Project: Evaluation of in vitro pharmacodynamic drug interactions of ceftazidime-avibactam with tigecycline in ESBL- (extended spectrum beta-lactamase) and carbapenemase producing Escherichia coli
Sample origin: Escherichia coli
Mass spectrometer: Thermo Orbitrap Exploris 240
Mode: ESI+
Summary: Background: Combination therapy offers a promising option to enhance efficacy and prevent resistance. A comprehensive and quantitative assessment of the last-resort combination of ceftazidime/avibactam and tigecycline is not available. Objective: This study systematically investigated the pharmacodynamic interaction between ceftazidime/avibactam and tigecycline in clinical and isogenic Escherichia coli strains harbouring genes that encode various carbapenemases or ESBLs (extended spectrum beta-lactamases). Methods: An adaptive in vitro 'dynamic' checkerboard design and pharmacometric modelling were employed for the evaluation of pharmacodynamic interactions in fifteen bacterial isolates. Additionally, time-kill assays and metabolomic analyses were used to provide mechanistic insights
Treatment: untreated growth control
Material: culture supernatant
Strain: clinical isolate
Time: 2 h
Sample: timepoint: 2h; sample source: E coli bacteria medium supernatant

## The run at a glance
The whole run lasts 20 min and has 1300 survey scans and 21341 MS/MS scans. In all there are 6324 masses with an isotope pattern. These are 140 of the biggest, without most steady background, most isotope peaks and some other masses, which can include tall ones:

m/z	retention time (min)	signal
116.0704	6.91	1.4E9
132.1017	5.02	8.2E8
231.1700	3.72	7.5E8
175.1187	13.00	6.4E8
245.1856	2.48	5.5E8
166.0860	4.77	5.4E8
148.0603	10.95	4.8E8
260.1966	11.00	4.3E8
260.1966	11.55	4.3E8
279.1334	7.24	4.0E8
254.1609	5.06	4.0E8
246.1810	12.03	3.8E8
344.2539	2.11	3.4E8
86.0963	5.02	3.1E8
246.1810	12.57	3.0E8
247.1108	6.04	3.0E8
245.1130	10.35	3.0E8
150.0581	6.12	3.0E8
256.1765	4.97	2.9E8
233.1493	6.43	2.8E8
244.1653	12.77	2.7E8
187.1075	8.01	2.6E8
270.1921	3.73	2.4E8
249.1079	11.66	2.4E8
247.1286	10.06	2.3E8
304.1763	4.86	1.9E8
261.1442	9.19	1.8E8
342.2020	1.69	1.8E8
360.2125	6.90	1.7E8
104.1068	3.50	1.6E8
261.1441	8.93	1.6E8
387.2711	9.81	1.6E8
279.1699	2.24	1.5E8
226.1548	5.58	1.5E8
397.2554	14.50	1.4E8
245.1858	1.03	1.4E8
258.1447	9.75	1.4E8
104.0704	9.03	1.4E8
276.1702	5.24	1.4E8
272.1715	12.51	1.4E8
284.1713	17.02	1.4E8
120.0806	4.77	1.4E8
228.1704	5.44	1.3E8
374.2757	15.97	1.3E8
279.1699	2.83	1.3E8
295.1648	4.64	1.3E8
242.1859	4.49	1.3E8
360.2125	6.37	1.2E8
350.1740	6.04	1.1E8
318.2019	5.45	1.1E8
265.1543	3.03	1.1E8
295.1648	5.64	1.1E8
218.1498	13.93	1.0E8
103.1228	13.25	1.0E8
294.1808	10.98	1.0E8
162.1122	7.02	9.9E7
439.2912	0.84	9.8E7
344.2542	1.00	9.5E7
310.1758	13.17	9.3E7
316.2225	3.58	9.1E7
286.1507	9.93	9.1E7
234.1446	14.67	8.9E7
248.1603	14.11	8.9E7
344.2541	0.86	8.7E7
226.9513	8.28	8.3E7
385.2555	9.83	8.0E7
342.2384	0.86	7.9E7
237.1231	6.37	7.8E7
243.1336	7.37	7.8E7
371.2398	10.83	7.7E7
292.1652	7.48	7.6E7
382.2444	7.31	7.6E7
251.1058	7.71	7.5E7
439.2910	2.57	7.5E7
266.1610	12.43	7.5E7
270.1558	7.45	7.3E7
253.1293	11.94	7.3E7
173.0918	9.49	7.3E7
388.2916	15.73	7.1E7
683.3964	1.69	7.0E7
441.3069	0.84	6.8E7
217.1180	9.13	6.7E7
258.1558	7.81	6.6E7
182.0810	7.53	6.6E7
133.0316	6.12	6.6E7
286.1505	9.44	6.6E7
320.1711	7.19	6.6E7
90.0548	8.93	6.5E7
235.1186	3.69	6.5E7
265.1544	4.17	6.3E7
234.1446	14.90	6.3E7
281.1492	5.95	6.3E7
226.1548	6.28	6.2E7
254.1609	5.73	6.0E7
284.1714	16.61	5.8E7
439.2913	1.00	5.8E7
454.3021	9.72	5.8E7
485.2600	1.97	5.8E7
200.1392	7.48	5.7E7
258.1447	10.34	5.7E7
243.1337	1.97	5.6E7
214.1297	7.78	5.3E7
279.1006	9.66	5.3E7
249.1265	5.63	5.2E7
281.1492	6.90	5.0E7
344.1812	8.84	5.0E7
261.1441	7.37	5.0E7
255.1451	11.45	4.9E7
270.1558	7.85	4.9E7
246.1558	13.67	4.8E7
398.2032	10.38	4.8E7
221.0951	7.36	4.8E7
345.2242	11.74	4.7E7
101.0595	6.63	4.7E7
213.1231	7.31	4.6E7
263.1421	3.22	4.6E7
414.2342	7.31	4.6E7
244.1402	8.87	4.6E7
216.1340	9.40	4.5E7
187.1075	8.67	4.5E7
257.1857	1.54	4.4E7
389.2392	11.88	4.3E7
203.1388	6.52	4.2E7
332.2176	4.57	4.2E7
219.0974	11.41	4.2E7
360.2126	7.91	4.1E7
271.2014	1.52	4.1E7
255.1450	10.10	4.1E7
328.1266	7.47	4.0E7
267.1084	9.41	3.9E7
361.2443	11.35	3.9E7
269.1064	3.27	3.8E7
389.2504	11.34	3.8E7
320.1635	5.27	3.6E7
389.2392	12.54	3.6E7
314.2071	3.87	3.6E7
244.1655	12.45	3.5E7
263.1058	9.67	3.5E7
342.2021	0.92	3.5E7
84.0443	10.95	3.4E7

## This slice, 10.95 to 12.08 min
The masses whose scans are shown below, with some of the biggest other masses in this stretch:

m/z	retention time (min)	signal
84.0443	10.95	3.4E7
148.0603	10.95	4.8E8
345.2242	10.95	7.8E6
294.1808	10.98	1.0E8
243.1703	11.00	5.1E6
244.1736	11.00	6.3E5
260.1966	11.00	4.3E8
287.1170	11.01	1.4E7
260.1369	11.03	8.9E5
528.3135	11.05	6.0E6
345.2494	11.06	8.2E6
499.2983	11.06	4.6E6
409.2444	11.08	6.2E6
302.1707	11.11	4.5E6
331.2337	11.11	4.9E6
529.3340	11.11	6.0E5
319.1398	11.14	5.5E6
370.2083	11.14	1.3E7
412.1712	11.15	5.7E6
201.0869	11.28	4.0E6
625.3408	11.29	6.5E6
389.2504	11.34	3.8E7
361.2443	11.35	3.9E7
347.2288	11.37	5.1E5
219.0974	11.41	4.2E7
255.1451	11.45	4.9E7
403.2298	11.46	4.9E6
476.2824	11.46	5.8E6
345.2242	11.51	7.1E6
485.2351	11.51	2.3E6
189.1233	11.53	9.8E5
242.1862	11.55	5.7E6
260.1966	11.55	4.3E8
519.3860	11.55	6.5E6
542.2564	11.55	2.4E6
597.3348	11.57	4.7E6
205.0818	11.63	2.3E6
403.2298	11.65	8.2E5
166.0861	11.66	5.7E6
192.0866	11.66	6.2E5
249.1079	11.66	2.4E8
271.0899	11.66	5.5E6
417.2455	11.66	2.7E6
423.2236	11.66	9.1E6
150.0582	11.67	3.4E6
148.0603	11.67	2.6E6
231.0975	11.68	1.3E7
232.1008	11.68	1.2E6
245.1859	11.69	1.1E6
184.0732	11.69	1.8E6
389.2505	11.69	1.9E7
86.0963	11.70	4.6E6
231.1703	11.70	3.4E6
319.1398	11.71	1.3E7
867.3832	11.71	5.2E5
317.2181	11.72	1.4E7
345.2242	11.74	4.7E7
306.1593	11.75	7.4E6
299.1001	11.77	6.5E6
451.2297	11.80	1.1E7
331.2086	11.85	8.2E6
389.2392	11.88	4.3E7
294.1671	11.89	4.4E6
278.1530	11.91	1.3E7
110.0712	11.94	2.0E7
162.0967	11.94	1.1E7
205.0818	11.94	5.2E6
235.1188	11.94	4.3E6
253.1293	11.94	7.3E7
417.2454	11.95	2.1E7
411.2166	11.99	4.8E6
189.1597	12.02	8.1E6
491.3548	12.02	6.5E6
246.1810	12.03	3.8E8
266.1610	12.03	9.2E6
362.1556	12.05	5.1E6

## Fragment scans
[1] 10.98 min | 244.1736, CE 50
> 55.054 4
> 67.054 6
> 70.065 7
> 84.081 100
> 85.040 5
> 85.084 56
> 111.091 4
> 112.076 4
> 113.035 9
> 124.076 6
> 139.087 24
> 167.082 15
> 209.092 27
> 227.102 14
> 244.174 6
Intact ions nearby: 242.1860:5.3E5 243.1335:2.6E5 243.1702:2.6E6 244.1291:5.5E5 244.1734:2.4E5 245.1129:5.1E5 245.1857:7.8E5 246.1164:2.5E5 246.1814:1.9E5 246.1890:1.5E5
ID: Composition C12H23N2O3+; not identified further. The selected precursor is its M+1 isotope peak. Estimated probability 0.97. The spectrum may be mixed.

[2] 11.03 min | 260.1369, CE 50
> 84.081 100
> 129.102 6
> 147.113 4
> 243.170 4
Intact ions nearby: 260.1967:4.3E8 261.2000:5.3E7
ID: Low-mass fragments fit 129.102 C6H13N2O+, 84.081 C5H10N+. Possible markers: 84.081 (lysine or pipecolate immonium). The spectrum may be mixed.

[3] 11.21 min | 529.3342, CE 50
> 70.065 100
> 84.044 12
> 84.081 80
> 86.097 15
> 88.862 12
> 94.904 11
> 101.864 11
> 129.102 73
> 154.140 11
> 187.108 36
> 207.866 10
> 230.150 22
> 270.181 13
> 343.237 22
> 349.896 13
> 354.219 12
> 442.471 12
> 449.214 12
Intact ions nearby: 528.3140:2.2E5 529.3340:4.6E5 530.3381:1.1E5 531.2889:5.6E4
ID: Ion C24H45N6O7+, likely [M+H]+ of C24H44N6O7; structure open. Estimated probability 0.97. Likely class: Polypeptides.
Peaks: 343.237 = C21H31N2O2+ | 270.181 = C13H24N3O3+ | 230.150 = C10H20N3O3+ | 187.108 = C8H15N2O3+ | 129.102 = C6H13N2O+ | 86.097 = C5H12N+ | 84.081 = C5H10N+ | 84.044 = C4H6NO+ | 70.065 = C4H8N+

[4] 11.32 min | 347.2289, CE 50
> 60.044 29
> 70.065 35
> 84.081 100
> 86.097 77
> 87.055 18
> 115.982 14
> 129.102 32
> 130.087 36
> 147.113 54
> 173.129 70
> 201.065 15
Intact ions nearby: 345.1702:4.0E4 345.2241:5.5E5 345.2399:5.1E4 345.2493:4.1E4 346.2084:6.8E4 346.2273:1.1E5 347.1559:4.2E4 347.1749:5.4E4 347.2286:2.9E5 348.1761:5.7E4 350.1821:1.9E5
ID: Ion C15H31N4O5+, likely [M+H]+ of C15H30N4O5; structure open. Estimated probability 0.97. Likely class: Polypeptides.
Peaks: 173.129 = C8H17N2O2+ loss of C7H14N2O3 | 147.113 = C6H15N2O2+ | 130.087 = C6H12NO2+ | 129.102 = C6H13N2O+ | 87.055 = C3H7N2O+ | 86.097 = C5H12N+ | 84.081 = C5H10N+ | 70.065 = C4H8N+ | 60.044 = C2H6NO+
Possible structures for C15H30N4O5 [M+H]+ (probability): serylisoleucyllysine, CCC(C)C(NC(=O)C(N)CO)C(=O)NC(CCCCN)C(=O)O: 23% | other: 77%

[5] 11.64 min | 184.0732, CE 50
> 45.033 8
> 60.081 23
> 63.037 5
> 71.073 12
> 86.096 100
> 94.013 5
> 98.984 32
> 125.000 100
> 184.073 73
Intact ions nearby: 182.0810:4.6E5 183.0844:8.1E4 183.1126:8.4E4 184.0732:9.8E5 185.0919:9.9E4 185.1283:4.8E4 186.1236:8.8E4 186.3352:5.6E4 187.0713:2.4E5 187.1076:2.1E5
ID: Composition C5H15NO4P+; not identified further. Estimated probability 1.00.
Peaks: 184.073 = C5H15NO4P+ precursor | 125.000 = C2H6O4P+ loss of C3H9N | 98.984 = H4O4P+ loss of C5H11N | 86.096 = C5H12N+ loss of H3PO4 | 60.081 = C3H10N+ loss of C2H5O4P | 45.033 = C2H5O+ loss of C3H10NO3P

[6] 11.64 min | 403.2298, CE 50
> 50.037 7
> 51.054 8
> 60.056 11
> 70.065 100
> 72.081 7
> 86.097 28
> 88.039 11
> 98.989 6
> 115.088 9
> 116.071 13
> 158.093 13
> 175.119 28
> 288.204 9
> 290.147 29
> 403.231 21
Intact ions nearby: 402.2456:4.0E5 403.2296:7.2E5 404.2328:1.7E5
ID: Ion C16H31N6O6+, likely [M+H]+ of C16H30N6O6; structure open. Estimated probability 0.98.
Peaks: 403.231 = C16H31N6O6+ precursor | 288.204 = C12H26N5O3+ loss of C4H5NO3 | 175.119 = C6H15N4O2+ | 158.093 = C6H12N3O2+ | 116.071 = C5H10NO2+ | 115.088 = C5H11N2O+ | 88.039 = C3H6NO2+ | 86.097 = C5H12N+ | 72.081 = C4H10N+ | 70.065 = C4H8N+
Possible structures for C16H30N6O6 [M+H]+ (probability): isoleucylaspartylarginine, CCC(C)C(N)C(=O)NC(CC(=O)O)C(=O)NC(CCCN=C(N)N)C(=O)O: 6% | leucylaspartylarginine, CC(C)CC(N)C(=O)NC(CC(=O)O)C(=O)NC(CCCN=C(N)N)C(=O)O: 5% | other: 89%

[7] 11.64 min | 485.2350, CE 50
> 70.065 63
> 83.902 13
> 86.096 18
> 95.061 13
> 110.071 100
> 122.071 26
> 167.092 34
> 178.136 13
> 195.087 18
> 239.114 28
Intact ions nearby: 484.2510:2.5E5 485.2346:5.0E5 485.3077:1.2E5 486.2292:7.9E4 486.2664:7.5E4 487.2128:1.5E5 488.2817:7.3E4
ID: Composition C20H33N6O8+; not identified further. Estimated probability 0.99. Likely class: Polypeptides.
Peaks: 239.114 = C10H15N4O3+ | 195.087 = C8H11N4O2+ | 178.136 = C12H18O+• | 122.071 = C6H8N3+ | 110.071 = C5H8N3+ | 95.061 = C5H7N2+ | 86.096 = C5H12N+ | 70.065 = C4H8N+

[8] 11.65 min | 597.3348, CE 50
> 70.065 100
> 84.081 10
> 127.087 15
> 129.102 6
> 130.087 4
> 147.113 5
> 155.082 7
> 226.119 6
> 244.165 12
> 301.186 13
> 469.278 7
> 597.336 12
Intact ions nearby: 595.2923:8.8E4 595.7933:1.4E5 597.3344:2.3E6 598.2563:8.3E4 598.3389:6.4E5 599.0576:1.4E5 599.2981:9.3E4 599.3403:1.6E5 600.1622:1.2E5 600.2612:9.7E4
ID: Ion C26H45N8O8+, likely [M+H]+ of C26H44N8O8; structure open. Estimated probability 0.99.
Peaks: 597.336 = C26H45N8O8+ precursor | 301.186 = C13H25N4O4+ | 244.165 = C11H22N3O3+ | 226.119 = C10H16N3O3+ | 155.082 = C7H11N2O2+ | 147.113 = C6H15N2O2+ | 130.087 = C6H12NO2+ | 129.102 = C6H13N2O+ | 127.087 = C6H11N2O+ | 84.081 = C5H10N+ | 70.065 = C4H8N+
Possible structures for C26H44N8O8 [M+H]+ (probability): CC(N)C(=O)NCC(=O)N1CCCC1C(=O)NC(C)C(=O)NCC(=O)N1CCCC1C(=O)NC(CCCCN)C(=O)O (in silico): 19% | other: 81%

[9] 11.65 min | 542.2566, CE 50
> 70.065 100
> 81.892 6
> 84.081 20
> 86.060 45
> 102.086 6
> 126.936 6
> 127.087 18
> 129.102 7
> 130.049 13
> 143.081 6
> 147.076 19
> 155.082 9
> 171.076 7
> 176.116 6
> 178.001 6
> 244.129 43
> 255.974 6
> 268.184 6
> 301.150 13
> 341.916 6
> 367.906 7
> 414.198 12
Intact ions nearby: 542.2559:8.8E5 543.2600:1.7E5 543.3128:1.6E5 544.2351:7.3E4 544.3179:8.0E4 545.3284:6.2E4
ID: Ion C22H36N7O9+, likely [M+H]+ of C22H35N7O9; structure open. Estimated probability 0.96.
Peaks: 414.198 = C17H28N5O7+ loss of C5H8N2O2 | 301.150 = C12H21N4O5+ | 244.129 = C10H18N3O4+ | 171.076 = C7H11N2O3+ | 155.082 = C7H11N2O2+ | 147.076 = C5H11N2O3+ | 143.081 = C6H11N2O2+ | 130.049 = C5H8NO3+ | 129.102 = C6H13N2O+ | 127.087 = C6H11N2O+ | 86.060 = C4H8NO+ | 84.081 = C5H10N+ | 70.065 = C4H8N+

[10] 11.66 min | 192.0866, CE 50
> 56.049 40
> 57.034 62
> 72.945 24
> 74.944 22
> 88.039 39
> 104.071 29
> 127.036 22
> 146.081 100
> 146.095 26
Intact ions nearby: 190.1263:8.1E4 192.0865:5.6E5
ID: Ion C7H14NO5+, likely [M+H]+ of C7H13NO5; structure open. Estimated probability 0.94. Likely class: Carboxylic acids and derivatives.
Peaks: 146.081 = C6H12NO3+ loss of CH2O2 | 104.071 = C4H10NO2+ loss of C3H4O3 | 88.039 = C3H6NO2+ loss of C4H8O3 | 57.034 = C3H5O+ loss of C4H9NO4 | 56.049 = C3H6N+ loss of C4H8O5
Possible structures for C7H13NO5 [M+H]+ (probability): CC1(C(=O)O)NC(CO)(CO)CO1: 34% | other: 66%

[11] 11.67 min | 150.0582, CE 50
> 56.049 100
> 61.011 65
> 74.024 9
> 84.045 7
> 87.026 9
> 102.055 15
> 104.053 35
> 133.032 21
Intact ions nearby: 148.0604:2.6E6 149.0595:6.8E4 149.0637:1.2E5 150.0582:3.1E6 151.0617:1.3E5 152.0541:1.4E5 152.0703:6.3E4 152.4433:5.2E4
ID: Neutral formula C5H11NO2S ([M+H]+); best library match Methionine, SMILES CSCCC(N)C(=O)O.
Peaks: 133.032 = C5H9O2S+ loss of NH3 | 104.053 = C4H10NS+ loss of CH2O2 | 102.055 = C4H8NO2+ loss of CH4S | 87.026 = C4H7S+ loss of CH5NO2 | 84.045 = C4H6NO+ | 74.024 = C2H4NO2+ loss of C3H8S | 61.011 = C2H5S+ loss of C3H7NO2 | 56.049 = C3H6N+ loss of C2H6O2S

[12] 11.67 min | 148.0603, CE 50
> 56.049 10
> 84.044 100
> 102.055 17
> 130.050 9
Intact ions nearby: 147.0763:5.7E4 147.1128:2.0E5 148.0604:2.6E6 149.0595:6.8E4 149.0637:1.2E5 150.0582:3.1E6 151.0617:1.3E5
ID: Neutral formula C5H9NO4 ([M+H]+); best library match glutamic acid, SMILES NC(CCC(=O)O)C(=O)O. Belongs to Organic acids and derivatives > Carboxylic acids and derivatives.
Peaks: 130.050 = C5H8NO3+ loss of H2O | 102.055 = C4H8NO2+ loss of CH2O2 | 84.044 = C4H6NO+ loss of CH2O2 + H2O | 56.049 = C3H6N+ loss of C2H4O4

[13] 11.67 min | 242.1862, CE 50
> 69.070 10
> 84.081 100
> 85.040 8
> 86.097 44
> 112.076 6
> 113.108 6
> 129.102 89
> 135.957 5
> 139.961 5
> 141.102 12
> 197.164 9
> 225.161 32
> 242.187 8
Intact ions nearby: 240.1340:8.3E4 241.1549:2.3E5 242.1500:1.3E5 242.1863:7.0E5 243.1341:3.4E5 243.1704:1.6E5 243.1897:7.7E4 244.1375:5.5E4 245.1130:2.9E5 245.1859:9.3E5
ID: Ion C12H24N3O2+, likely [M+H]+ of C12H23N3O2; structure open. Estimated probability 0.77.
Peaks: 242.187 = C12H24N3O2+ precursor | 197.164 = C11H21N2O+ loss of CH3NO | 141.102 = C7H13N2O+ loss of C5H11NO | 129.102 = C6H13N2O+ loss of C6H11NO | 113.108 = C6H13N2+ loss of C6H11NO2 | 112.076 = C6H10NO+ loss of C6H14N2O | 86.097 = C5H12N+ loss of C7H12N2O2 | 85.040 = C3H5N2O+ loss of C9H19NO | 84.081 = C5H10N+ loss of C7H14N2O2 | 69.070 = C5H9+ loss of C7H15N3O2
Possible structures for C12H23N3O2 [M+H]+ (probability): 3-(4-aminobutyl)-6-(2-methylpropyl)piperazine-2,5-dione, CC(C)CC1NC(=O)C(CCCCN)NC1=O: 24% | 3-(4-aminobutyl)-6-[(2S)-butan-2-yl]piperazine-2,5-dione, CCC(C)C1NC(=O)C(CCCCN)NC1=O (in silico): 4% | other: 72%

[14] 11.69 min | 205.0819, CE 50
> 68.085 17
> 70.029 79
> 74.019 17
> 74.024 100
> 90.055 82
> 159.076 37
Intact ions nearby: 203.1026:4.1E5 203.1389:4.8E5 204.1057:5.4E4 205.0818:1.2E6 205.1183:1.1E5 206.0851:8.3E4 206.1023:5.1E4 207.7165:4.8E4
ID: Composition C7H13N2O5+; not identified further. Estimated probability 0.98.
Peaks: 159.076 = C6H11N2O3+ loss of CH2O2 | 90.055 = C3H8NO2+ loss of C4H5NO3 | 74.024 = C2H4NO2+ loss of C5H9NO3 | 70.029 = C3H4NO+ loss of C4H9NO4
Possible structures for C7H12N2O5 [M+H]+ (probability): aspartylalanine, CC(NC(=O)C(N)CC(=O)O)C(=O)O: 14% | 3-amino-4-[(2-methoxy-2-oxoethyl)amino]-4-oxobutanoic acid, COC(=O)CNC(=O)C(N)CC(=O)O: 5% | other: 81%

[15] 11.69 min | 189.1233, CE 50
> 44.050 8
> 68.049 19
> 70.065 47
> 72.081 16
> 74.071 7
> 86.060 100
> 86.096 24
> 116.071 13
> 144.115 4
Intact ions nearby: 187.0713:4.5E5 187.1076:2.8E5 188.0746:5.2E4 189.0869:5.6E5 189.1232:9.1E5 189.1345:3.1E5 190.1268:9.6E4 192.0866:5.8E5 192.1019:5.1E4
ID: Composition C8H17N2O3+; not identified further. Estimated probability 1.00. Likely class: Carboxylic acids and derivatives. May be an in-source fragment.
Peaks: 116.071 = C5H10NO2+ loss of C3H7NO | 86.096 = C5H12N+ loss of C3H5NO3 | 86.060 = C4H8NO+ loss of C4H9NO2 | 72.081 = C4H10N+ loss of C4H7NO3 | 70.065 = C4H8N+ loss of C4H9NO3 | 68.049 = C4H6N+ loss of C4H11NO3 | 44.050 = C2H6N+ loss of C6H11NO3

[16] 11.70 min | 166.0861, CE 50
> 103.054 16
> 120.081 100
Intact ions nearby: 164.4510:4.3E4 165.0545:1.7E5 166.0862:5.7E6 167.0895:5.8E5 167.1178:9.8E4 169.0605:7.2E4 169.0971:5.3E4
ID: Putatively Phenylalanine (C9H11NO2, [M+H]+): NC(Cc1ccccc1)C(=O)O. Belongs to Organic acids and derivatives > Carboxylic acids and derivatives.
Peaks: 120.081 = C8H10N+ loss of CH2O2 | 103.054 = C8H7+ loss of CH5NO2

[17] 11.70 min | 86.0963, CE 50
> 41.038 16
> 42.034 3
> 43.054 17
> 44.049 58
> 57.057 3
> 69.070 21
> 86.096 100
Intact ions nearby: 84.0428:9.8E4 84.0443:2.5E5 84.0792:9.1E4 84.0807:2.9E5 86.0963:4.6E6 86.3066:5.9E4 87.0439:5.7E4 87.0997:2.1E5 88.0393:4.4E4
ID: Composition C5H12N+; not identified further. May be an in-source fragment. Estimated probability 1.00.
Peaks: 86.096 = C5H12N+ precursor | 69.070 = C5H9+ loss of NH3 | 44.049 = C2H6N+ loss of C3H6 | 43.054 = C3H7+ loss of C2H5N | 42.034 = C2H4N+ loss of C3H8 | 41.038 = C3H5+ loss of C2H7N

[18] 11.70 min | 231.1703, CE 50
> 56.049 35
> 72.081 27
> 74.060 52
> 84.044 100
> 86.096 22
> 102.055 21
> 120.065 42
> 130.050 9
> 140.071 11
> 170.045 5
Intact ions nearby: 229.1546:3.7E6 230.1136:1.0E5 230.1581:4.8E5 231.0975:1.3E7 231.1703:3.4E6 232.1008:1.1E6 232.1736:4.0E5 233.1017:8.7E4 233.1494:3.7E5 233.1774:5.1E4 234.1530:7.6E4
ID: Ion C11H23N2O3+, likely [M+H]+ of C11H22N2O3; structure open. Estimated probability 0.94. Likely class: Carboxylic acids and derivatives.
Peaks: 130.050 = C5H8NO3+ loss of C6H15N | 120.065 = C4H10NO3+ loss of C7H13N | 102.055 = C4H8NO2+ loss of C7H15NO | 86.096 = C5H12N+ loss of C6H11NO3 | 84.044 = C4H6NO+ loss of C7H17NO2 | 74.060 = C3H8NO+ loss of C8H15NO2 | 72.081 = C4H10N+ loss of C7H13NO3 | 56.049 = C3H6N+ loss of C8H17NO3

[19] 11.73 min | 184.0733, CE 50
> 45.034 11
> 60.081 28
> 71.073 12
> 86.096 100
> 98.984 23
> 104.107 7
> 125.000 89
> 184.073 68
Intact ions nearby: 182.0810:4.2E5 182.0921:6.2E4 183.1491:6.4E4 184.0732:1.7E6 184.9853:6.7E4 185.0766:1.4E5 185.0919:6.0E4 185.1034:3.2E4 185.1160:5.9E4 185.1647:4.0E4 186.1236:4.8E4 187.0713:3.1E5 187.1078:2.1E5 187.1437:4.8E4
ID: Composition C5H15NO4P+; not identified further. Estimated probability 1.00.
Peaks: 184.073 = C5H15NO4P+ precursor | 125.000 = C2H6O4P+ loss of C3H9N | 104.107 = C5H14NO+ loss of HPO3 | 98.984 = H4O4P+ loss of C5H11N | 86.096 = C5H12N+ loss of H3PO4 | 60.081 = C3H10N+ loss of C2H5O4P | 45.034 = C2H5O+ loss of C3H10NO3P

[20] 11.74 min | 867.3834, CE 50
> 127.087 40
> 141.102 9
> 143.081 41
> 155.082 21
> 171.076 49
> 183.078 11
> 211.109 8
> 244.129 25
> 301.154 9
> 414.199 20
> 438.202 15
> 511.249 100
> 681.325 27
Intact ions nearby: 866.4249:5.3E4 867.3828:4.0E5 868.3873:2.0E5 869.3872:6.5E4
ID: Best ion formula, uncertain: C36H55N10O15+. Estimated probability 0.54.
Peaks: 681.325 = C34H45N6O9+ loss of C2H10N4O6 | 414.199 = C18H24N9O3+ | 301.154 = C17H21N2O3+ | 244.129 = C10H18N3O4+ | 183.078 = C11H9N3+• | 171.076 = C7H11N2O3+ | 155.082 = C7H11N2O2+ | 143.081 = C6H11N2O2+ | 141.102 = C7H13N2O+ | 127.087 = C6H11N2O+

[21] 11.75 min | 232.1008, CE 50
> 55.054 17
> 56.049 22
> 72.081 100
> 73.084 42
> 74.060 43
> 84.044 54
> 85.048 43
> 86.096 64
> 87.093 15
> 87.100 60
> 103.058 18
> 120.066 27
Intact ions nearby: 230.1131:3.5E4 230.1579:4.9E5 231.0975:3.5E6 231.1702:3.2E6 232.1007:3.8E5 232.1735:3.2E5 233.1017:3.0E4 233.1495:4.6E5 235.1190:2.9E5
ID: Composition C9H15N2O5+; not identified further. Estimated probability 0.98. Likely class: Carboxylic acids and derivatives. The selected precursor is its M+1 isotope peak.

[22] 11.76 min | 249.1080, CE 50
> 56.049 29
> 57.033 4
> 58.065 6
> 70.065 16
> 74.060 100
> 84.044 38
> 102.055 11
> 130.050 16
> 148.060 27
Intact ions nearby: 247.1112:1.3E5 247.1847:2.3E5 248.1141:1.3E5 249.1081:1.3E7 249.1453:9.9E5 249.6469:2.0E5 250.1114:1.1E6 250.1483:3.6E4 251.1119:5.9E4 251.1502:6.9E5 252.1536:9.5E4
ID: [M+H]+ of C9H16N2O6; probably Thr-Glu, CC(O)C(N)C(=O)NC(CCC(=O)O)C(=O)O or a near isomer. Estimated probability 0.72. Likely class: Carboxylic acids and derivatives.
Peaks: 148.060 = C5H10NO4+ loss of C4H7NO2 | 130.050 = C5H8NO3+ loss of C4H9NO3 | 102.055 = C4H8NO2+ loss of C5H9NO4 | 84.044 = C4H6NO+ loss of C5H11NO5 | 74.060 = C3H8NO+ loss of C6H9NO5 | 70.065 = C4H8N+ loss of C5H9NO6 | 58.065 = C3H8N+ loss of C6H9NO6 | 57.033 = C3H5O+ loss of C6H12N2O5 | 56.049 = C3H6N+ loss of C6H11NO6

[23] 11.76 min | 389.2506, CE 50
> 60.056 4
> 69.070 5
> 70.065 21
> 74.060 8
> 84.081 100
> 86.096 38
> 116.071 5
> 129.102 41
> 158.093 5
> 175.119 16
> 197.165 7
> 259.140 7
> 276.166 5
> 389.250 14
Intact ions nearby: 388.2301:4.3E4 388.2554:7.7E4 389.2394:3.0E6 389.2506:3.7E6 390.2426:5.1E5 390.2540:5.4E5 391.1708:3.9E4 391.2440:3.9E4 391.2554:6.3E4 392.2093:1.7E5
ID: Tentatively Ile-Thr-Arg, CCC(C)C(N)C(=O)NC(C(=O)NC(CCCN=C(N)N)C(=O)O)C(C)O or a related isomer (C16H32N6O5, [M+H]+). Estimated probability 0.52. Likely class: Polypeptides.
Peaks: 389.250 = C16H33N6O5+ precursor | 276.166 = C10H22N5O4+ loss of C6H11NO | 259.140 = C10H19N4O4+ loss of C6H14N2O | 197.165 = C11H21N2O+ loss of C5H12N4O4 | 175.119 = C6H15N4O2+ | 158.093 = C6H12N3O2+ | 129.102 = C6H13N2O+ | 116.071 = C5H10NO2+ | 86.096 = C5H12N+ | 84.081 = C5H10N+ | 74.060 = C3H8NO+ | 70.065 = C4H8N+ | 69.070 = C5H9+
Possible structures for C16H32N6O5 [M+H]+ (probability): Ile-Thr-Arg, CCC(C)C(N)C(=O)NC(C(=O)NC(CCCN=C(N)N)C(=O)O)C(C)O: 33% | leucylthreonylarginine, CC(C)CC(N)C(=O)NC(C(=O)NC(CCCN=C(N)N)C(=O)O)C(C)O: 3% | other: 64%

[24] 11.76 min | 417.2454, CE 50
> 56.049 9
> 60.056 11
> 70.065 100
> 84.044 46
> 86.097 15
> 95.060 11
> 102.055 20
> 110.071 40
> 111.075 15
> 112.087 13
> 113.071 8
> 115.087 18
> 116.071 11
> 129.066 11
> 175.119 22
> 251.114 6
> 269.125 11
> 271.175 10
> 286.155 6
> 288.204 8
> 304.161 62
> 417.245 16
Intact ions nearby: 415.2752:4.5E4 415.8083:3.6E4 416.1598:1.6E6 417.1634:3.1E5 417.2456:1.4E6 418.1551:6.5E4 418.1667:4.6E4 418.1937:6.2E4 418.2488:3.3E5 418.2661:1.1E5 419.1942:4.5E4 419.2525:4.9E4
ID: Tentatively Glu-Arg-Leu, CC(C)CC(NC(=O)C(CCCN=C(N)N)NC(=O)C(N)CCC(=O)O)C(=O)O or a related isomer (C17H32N6O6, [M+H]+). Estimated probability 0.50. Likely class: Polypeptides.
Peaks: 417.245 = C17H33N6O6+ precursor | 304.161 = C11H22N5O5+ loss of C6H11NO | 286.155 = C16H20N3O2+ | 269.125 = C11H17N4O4+ loss of C6H16N2O2 | 175.119 = C6H15N4O2+ | 129.066 = C5H9N2O2+ | 116.071 = C5H10NO2+ | 115.087 = C5H11N2O+ | 113.071 = C5H9N2O+ | 112.087 = C5H10N3+ | 110.071 = C5H8N3+ | 102.055 = C4H8NO2+ | 95.060 = C5H7N2+ | 86.097 = C5H12N+ | 84.044 = C4H6NO+ | 70.065 = C4H8N+ | 56.049 = C3H6N+

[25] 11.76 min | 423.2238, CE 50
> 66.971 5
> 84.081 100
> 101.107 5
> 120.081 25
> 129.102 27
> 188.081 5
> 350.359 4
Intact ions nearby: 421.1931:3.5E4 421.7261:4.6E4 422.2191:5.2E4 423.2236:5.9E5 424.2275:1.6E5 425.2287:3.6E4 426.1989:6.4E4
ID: Tentatively Lys-Phe-Glu, NCCCCC(N)C(=O)NC(Cc1ccccc1)C(=O)NC(CCC(=O)O)C(=O)O or a related isomer (C20H30N4O6, [M+H]+). Estimated probability 0.69. Likely class: Polypeptides.
Peaks: 129.102 = C6H13N2O+ | 120.081 = C8H10N+ | 101.107 = C5H13N2+ | 84.081 = C5H10N+

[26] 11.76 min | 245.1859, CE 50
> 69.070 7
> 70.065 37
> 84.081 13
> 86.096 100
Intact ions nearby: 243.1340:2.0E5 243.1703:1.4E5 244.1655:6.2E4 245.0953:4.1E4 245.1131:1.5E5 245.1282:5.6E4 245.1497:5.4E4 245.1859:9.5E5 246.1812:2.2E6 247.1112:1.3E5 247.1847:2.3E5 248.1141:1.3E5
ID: Tentatively H-Leu-Ile-OH, CCC(C)C(NC(=O)C(N)CC(C)C)C(=O)O or a related isomer (C12H24N2O3, [M+H]+). Estimated probability 0.57.
Peaks: 86.096 = C5H12N+ loss of C7H13NO3 | 84.081 = C5H10N+ loss of C7H15NO3 | 70.065 = C4H8N+ loss of C8H17NO3 | 69.070 = C5H9+ loss of C7H16N2O3

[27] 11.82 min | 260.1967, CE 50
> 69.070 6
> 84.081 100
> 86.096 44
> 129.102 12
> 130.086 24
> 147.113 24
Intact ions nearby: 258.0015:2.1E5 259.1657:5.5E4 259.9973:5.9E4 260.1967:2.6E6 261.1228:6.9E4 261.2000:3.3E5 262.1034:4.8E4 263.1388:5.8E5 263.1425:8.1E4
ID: [M+H]+ of H-Lys-Leu-OH (C12H25N3O3); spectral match. CC(C)CC(NC(=O)C(N)CCCCN)C(=O)O Could also be isoleucyl-lysine (CCC(C)C(N)C(=O)NC(CCCCN)C(=O)O).
Peaks: 147.113 = C6H15N2O2+ loss of C6H11NO | 130.086 = C6H12NO2+ loss of C6H14N2O | 129.102 = C6H13N2O+ loss of C6H13NO2 | 86.096 = C5H12N+ loss of C7H14N2O3 | 84.081 = C5H10N+ loss of C7H16N2O3

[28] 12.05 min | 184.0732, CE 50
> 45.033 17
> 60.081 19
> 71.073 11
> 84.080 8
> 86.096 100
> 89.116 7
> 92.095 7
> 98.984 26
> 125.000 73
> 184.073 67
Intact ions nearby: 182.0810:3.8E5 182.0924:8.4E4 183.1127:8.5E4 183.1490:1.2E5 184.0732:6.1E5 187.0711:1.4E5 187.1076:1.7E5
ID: Composition C5H15NO4P+; not identified further. Estimated probability 1.00.
Peaks: 184.073 = C5H15NO4P+ precursor | 125.000 = C2H6O4P+ loss of C3H9N | 98.984 = H4O4P+ loss of C5H11N | 86.096 = C5H12N+ loss of H3PO4 | 84.080 = C5H10N+ | 60.081 = C3H10N+ loss of C2H5O4P | 45.033 = C2H5O+ loss of C3H10NO3P

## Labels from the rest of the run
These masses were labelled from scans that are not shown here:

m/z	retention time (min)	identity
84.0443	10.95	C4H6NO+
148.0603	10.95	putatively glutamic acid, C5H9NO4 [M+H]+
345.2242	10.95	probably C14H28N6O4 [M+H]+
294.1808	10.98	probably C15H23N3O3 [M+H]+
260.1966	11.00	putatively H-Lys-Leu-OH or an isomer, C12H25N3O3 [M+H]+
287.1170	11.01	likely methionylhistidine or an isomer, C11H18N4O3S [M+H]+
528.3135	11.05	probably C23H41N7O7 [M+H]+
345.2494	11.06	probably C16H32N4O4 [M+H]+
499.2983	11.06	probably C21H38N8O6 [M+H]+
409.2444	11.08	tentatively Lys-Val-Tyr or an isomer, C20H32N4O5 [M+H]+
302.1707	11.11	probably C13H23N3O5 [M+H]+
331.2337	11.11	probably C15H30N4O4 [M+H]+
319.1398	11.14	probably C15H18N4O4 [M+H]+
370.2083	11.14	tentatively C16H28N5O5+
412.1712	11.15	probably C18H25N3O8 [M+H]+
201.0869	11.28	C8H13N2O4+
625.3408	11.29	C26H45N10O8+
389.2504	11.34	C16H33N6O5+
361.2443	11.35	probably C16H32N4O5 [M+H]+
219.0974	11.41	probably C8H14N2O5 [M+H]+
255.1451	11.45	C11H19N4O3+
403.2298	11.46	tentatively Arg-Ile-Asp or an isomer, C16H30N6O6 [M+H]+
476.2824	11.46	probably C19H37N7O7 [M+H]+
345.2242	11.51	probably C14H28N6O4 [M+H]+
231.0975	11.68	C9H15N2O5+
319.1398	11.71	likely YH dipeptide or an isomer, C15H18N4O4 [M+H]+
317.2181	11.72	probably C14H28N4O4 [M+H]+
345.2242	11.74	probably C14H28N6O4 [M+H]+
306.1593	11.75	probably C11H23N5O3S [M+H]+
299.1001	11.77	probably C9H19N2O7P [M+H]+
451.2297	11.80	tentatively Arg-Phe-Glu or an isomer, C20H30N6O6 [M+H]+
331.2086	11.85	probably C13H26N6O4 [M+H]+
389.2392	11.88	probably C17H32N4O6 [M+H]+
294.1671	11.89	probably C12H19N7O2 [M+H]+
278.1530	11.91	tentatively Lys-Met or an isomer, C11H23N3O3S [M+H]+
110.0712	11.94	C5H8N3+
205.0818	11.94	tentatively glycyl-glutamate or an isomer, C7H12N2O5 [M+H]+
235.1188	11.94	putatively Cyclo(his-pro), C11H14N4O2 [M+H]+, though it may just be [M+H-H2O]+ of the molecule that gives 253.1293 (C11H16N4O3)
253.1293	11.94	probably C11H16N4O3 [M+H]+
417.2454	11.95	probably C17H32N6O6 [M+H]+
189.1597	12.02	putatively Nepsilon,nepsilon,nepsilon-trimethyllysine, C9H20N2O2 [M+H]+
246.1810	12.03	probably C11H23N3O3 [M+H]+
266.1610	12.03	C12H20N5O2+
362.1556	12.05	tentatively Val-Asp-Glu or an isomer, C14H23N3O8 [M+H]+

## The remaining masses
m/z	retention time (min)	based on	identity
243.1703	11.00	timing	probably [M+H-NH3]+ of the molecule that gives 260.1966 (putatively H-Lys-Leu-OH or an isomer)
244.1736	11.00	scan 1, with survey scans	probably an isotope peak of 243.1703
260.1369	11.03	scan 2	unknown
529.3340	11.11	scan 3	probably C24H44N6O7 [M+H]+
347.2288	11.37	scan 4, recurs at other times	probably C15H30N4O5 [M+H]+ (perhaps background, or a peak's tail)
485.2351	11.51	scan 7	C20H33N6O8+
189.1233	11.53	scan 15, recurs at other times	C8H17N2O3+ (perhaps background, or a peak's tail)
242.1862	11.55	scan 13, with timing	probably [M+H-H2O]+ of the molecule that gives 260.1966 (putatively H-Lys-Leu-OH or an isomer)
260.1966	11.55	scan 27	putatively H-Lys-Leu-OH or an isomer, C12H25N3O3 [M+H]+
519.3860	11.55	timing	probably [2M+H]+ of the molecule that gives 260.1966 (putatively H-Lys-Leu-OH or an isomer)
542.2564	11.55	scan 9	probably C22H35N7O9 [M+H]+
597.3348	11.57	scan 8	probably C26H44N8O8 [M+H]+
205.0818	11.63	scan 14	C7H13N2O5+
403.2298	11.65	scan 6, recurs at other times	probably C16H30N6O6 [M+H]+ (perhaps background, or a peak's tail)
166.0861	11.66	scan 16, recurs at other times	putatively Phenylalanine, C9H11NO2 [M+H]+ (perhaps background, or a peak's tail)
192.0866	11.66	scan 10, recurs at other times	probably C7H13NO5 [M+H]+ (perhaps background, or a peak's tail)
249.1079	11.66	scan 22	likely Thr-Glu or an isomer, C9H16N2O6 [M+H]+
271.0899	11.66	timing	probably [M+Na]+ of the molecule that gives 249.1079 (likely Thr-Glu or an isomer)
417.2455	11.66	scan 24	tentatively Glu-Arg-Leu or an isomer, C17H32N6O6 [M+H]+
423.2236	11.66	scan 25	tentatively Lys-Phe-Glu or an isomer, C20H30N4O6 [M+H]+
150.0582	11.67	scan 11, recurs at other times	putatively Methionine, C5H11NO2S [M+H]+ (perhaps background, or a peak's tail)
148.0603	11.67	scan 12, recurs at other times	putatively glutamic acid, C5H9NO4 [M+H]+ (perhaps background, or a peak's tail)
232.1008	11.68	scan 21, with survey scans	probably an isotope peak of 231.0975
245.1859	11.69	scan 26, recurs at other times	tentatively H-Leu-Ile-OH or an isomer, C12H24N2O3 [M+H]+ (perhaps background, or a peak's tail)
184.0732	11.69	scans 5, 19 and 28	C5H15NO4P+
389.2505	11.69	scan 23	tentatively Ile-Thr-Arg or an isomer, C16H32N6O5 [M+H]+
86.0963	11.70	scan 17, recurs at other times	C5H12N+ (perhaps background, or a peak's tail)
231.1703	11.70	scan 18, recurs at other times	probably C11H22N2O3 [M+H]+ (perhaps background, or a peak's tail)
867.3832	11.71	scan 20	tentatively C36H55N10O15+
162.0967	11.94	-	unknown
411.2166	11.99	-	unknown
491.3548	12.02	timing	probably [2M+H]+ of the molecule that gives 246.1810 (C11H23N3O3)

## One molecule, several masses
- At 11.00 min, 2 masses probably come from one molecule, putatively H-Lys-Leu-OH or an isomer (C12H25N3O3): 260.1966 [M+H]+ and 243.1703 [M+H-NH3]+.
- At 11.55 min, 3 masses probably come from one molecule, putatively H-Lys-Leu-OH or an isomer (C12H25N3O3): 260.1966 [M+H]+, 242.1862 [M+H-H2O]+ and 519.3860 [2M+H]+.
- At 11.66 min, 2 masses probably come from one molecule, likely Thr-Glu or an isomer (C9H16N2O6): 249.1079 [M+H]+ and 271.0899 [M+Na]+.
- At 12.03 min, 2 masses probably come from one molecule, C11H23N3O3: 246.1810 [M+H]+ and 491.3548 [2M+H]+.